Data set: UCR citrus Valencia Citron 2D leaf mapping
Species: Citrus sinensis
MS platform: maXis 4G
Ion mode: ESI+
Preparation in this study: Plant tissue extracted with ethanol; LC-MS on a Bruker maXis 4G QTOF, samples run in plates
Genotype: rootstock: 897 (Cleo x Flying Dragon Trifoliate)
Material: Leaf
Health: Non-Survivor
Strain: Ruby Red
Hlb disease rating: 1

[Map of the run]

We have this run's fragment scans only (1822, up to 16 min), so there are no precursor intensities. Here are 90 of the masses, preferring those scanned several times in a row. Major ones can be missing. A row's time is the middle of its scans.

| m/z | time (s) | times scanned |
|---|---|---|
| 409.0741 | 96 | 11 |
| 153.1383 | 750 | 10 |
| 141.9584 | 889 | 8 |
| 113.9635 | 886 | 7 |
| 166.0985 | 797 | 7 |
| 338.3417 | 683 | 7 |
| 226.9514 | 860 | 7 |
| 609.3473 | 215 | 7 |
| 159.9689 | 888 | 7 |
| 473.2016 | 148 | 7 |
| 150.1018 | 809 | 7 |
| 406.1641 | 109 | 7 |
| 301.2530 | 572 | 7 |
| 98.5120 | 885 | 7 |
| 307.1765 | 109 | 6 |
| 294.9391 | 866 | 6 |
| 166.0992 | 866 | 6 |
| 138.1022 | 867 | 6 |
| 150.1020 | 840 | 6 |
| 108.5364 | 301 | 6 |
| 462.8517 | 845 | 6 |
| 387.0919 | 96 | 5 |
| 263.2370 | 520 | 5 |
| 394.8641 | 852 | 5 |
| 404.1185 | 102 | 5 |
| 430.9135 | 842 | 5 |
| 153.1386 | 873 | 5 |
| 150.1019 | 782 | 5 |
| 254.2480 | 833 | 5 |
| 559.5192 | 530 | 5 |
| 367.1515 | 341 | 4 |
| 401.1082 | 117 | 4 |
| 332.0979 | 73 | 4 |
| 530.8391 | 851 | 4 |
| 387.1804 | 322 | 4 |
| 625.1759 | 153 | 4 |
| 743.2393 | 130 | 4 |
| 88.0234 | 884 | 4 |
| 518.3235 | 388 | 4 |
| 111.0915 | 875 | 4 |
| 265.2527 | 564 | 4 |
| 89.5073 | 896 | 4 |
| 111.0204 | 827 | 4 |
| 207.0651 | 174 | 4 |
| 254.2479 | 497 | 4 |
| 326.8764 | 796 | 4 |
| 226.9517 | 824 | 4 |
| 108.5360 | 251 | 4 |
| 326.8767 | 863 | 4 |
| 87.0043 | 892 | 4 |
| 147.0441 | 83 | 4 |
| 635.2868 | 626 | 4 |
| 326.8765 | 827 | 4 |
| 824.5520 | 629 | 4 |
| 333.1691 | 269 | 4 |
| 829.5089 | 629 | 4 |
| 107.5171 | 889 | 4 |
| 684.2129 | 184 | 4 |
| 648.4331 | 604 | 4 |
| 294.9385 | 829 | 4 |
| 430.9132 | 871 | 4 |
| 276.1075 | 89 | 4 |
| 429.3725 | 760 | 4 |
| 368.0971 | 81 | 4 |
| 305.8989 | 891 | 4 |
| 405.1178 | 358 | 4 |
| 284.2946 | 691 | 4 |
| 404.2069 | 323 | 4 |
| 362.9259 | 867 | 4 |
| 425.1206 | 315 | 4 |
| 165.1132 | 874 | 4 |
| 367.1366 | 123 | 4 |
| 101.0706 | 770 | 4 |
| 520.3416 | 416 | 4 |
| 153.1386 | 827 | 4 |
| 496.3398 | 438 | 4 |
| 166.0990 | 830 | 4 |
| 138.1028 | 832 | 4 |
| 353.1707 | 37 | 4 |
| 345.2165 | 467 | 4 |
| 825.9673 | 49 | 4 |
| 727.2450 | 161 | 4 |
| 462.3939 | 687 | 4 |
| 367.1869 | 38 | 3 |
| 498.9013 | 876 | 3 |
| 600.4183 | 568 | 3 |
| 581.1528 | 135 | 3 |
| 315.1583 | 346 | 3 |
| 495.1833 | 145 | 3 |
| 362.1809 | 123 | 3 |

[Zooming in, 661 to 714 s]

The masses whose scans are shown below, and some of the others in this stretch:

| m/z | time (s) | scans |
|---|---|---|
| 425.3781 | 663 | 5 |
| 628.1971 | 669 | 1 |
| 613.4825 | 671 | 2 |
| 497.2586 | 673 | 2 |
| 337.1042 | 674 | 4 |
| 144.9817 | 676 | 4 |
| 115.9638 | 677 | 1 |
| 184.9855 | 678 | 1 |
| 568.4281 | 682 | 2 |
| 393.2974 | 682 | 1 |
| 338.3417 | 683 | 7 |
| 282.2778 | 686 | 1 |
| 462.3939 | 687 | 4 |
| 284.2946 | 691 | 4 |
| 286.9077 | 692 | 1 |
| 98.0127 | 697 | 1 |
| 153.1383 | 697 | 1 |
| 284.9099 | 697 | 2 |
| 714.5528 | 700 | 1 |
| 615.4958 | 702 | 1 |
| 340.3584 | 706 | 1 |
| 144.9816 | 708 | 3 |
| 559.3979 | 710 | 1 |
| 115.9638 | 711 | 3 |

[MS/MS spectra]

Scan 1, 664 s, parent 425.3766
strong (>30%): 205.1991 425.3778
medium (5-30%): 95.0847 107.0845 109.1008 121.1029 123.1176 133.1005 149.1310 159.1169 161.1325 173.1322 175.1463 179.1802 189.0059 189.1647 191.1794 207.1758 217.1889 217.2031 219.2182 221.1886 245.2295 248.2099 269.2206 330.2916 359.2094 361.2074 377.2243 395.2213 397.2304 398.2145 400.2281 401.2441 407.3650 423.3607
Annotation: Composition C30H49O+; not identified further. This scan alone may not settle the call.

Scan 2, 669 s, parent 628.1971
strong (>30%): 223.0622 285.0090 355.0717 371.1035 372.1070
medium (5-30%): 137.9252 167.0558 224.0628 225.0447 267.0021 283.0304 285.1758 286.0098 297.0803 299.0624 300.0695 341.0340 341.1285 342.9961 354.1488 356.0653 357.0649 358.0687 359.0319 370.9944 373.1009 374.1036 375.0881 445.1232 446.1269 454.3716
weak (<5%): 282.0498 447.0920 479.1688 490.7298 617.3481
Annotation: Reads as siloxane background ion.

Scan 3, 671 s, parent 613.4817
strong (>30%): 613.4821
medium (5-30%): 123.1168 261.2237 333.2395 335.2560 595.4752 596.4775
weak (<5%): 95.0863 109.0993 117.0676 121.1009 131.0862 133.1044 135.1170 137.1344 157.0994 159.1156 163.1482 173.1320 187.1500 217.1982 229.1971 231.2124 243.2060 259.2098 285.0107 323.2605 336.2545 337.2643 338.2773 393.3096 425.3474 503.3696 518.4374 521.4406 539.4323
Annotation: Best ion formula, uncertain: C39H65O5+.

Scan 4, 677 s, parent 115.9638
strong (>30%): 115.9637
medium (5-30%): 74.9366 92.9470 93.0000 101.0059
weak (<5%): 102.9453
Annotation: Reads as inorganic or metal-containing ion.

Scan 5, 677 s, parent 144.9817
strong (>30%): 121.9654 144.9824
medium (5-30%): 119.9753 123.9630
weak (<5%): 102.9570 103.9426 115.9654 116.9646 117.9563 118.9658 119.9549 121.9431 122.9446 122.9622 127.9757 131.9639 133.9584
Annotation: Reads as inorganic or metal-containing ion.

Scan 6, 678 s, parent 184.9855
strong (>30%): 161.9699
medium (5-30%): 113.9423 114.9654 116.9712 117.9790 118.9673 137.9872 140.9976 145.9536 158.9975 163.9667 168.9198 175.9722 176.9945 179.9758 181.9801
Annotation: Reads as inorganic or metal-containing ion.

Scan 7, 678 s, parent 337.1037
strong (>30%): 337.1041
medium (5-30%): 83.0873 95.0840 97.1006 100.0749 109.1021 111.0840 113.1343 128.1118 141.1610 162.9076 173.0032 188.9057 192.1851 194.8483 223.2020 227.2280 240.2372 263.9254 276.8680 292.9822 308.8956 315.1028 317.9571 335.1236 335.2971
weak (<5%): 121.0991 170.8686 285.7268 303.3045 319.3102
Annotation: Best ion formula, uncertain: C18H18NaO5+. This scan alone may not settle the call.

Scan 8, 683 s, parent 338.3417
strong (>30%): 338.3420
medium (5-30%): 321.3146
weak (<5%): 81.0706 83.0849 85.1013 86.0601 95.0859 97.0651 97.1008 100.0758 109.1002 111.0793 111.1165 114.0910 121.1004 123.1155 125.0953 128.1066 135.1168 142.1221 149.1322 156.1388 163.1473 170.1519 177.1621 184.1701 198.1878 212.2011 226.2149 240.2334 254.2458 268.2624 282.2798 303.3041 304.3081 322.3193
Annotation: A weak lead: FA 22:1 amide, C22H43NO, [M+H]+.
Fragment ions: 81.0706 C6H9+ | 83.0849 C6H11+ | 85.1013 C6H13+ | 86.0601 C4H8NO+ | 95.0859 C7H11+ | 97.0651 C6H9O+ | 97.1008 C7H13+ | 100.0758 C5H10NO+ | 109.1002 C8H13+ | 111.1165 C8H15+ | 114.0910 C6H12NO+ | 121.1004 C9H13+ | 125.0953 C8H13O+ | 128.1066 C7H14NO+ | 135.1168 C10H15+ | 142.1221 C8H16NO+ (loss of C14H28) | 149.1322 C11H17+ | 156.1388 C9H18NO+ (loss of C13H26) | 163.1473 C12H19+ | 184.1701 C11H22NO+ (loss of C11H22) | 212.2011 C13H26NO+ (loss of C9H18) | 268.2624 C17H34NO+ (loss of C5H10) | 303.3041 C22H39+ (loss of H2O + NH3) | 321.3146 C22H41O+ (loss of NH3) | 338.3420 C22H44NO+ (precursor)

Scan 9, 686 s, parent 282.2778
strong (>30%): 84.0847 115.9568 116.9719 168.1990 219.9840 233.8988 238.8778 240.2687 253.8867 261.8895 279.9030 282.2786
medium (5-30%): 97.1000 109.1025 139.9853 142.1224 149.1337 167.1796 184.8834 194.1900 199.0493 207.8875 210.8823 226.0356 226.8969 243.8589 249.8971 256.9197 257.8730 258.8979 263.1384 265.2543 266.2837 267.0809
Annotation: By mass alone: 167.1796 C12H23+, 142.1224 C8H16NO+.

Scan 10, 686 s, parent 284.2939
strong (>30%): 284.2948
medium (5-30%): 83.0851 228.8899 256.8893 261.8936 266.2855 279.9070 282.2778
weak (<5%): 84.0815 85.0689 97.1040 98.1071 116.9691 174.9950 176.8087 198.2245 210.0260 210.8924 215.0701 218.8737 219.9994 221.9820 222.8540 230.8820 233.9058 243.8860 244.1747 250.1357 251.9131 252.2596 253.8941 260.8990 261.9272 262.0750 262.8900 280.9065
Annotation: Best ion formula, uncertain: C18H38NO+. This scan alone may not settle the call.

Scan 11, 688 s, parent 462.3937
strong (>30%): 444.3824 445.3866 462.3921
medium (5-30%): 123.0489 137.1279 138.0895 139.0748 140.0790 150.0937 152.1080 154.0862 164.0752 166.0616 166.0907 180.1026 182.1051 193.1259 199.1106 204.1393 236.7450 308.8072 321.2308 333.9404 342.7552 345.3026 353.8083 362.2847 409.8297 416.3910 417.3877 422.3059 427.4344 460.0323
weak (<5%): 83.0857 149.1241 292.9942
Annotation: Best ion formula, uncertain: C29H52NO3+.
Fragment ions: 83.0857 C6H11+ | 139.0748 C8H11O2+ | 154.0862 C8H12NO2+ | 180.1026 C10H14NO2+ | 199.1106 C14H15O+ | 444.3824 C29H50NO2+ (loss of H2O) | 462.3921 C29H52NO3+ (precursor)

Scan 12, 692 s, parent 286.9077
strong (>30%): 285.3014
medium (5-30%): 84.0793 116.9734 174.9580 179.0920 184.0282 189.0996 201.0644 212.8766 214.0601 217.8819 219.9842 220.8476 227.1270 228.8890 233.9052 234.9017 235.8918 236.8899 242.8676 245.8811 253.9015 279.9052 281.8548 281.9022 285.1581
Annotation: Reads as inorganic or metal-containing ion.

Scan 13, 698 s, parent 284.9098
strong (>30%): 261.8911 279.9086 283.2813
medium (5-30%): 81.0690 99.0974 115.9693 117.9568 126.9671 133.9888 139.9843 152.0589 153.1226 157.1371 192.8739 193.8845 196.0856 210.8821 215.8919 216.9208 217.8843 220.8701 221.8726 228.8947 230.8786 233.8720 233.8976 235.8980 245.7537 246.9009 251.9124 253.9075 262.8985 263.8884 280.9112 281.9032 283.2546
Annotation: Reads as inorganic or metal-containing ion.

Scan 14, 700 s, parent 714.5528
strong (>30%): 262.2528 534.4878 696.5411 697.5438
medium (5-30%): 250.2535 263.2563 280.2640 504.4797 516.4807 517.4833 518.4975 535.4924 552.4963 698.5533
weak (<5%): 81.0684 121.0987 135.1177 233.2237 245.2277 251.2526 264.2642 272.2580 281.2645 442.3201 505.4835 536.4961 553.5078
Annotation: A weak lead: HexCer 34:2;O3, C40H75NO9, [M+H]+.
Fragment ions: 250.2535 C17H32N+ | 262.2528 C18H32N+ | 280.2640 C18H34NO+ | 517.4833 C31H65O5+ (loss of C9H11NO4) | 534.4878 C34H64NO3+ (loss of C6H12O6) | 552.4963 C34H66NO4+ (loss of C6H10O5) | 696.5411 C40H74NO8+ (loss of H2O)

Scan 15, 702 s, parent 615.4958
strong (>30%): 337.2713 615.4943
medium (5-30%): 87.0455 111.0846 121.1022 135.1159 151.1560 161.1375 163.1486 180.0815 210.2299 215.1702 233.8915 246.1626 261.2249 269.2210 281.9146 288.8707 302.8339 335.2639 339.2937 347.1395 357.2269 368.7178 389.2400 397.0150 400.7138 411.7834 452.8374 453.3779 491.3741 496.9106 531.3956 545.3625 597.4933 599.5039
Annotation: Composition C39H67O5+; not identified further. This scan alone may not settle the call. Much of the strong signal is not assigned to this ion.

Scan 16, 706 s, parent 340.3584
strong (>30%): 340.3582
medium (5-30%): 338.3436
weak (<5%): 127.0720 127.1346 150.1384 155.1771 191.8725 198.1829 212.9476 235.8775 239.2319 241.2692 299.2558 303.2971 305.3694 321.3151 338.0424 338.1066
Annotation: Best ion formula, uncertain: C22H46NO+. This scan alone may not settle the call.

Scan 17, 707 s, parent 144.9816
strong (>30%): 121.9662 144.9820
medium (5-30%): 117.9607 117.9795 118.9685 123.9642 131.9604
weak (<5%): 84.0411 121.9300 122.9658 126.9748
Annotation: Reads as inorganic or metal-containing ion.

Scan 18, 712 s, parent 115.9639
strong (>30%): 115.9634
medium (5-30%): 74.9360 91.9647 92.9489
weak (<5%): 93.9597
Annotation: Reads as inorganic or metal-containing ion. This scan alone may not settle the call.

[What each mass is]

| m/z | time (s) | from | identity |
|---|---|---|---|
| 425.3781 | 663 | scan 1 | probably C30H49O+ |
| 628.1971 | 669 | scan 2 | probably a siloxane background ion |
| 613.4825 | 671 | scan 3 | tentatively C39H65O5+ |
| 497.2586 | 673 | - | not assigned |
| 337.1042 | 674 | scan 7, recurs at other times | tentatively C18H18NaO5+ (perhaps background, or a peak's tail) |
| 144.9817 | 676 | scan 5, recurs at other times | probably an inorganic or metal-containing ion (perhaps background, or a peak's tail) |
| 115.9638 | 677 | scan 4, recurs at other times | probably an inorganic or metal-containing ion (perhaps background, or a peak's tail) |
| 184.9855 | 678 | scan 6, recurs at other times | probably an inorganic or metal-containing ion (perhaps background, or a peak's tail) |
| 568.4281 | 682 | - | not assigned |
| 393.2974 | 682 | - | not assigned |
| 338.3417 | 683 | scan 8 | tentatively FA 22:1 amide, C22H43NO [M+H]+, usually a lab contaminant |
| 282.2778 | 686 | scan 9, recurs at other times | not assigned (perhaps background, or a peak's tail) |
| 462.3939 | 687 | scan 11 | tentatively C29H52NO3+ |
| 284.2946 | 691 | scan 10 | tentatively C18H38NO+ |
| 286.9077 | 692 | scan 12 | probably an inorganic or metal-containing ion |
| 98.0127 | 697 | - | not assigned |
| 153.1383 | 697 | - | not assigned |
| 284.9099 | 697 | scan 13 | probably an inorganic or metal-containing ion |
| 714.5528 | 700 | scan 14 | tentatively HexCer 34:2;O3, C40H75NO9 [M+H]+ |
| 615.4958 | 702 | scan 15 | probably C39H67O5+ (the spectrum may be mixed) |
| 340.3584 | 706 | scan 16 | tentatively C22H46NO+ |
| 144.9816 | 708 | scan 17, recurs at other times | probably an inorganic or metal-containing ion (perhaps background, or a peak's tail) |
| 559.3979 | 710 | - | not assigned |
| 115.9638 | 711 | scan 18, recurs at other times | probably an inorganic or metal-containing ion (perhaps background, or a peak's tail) |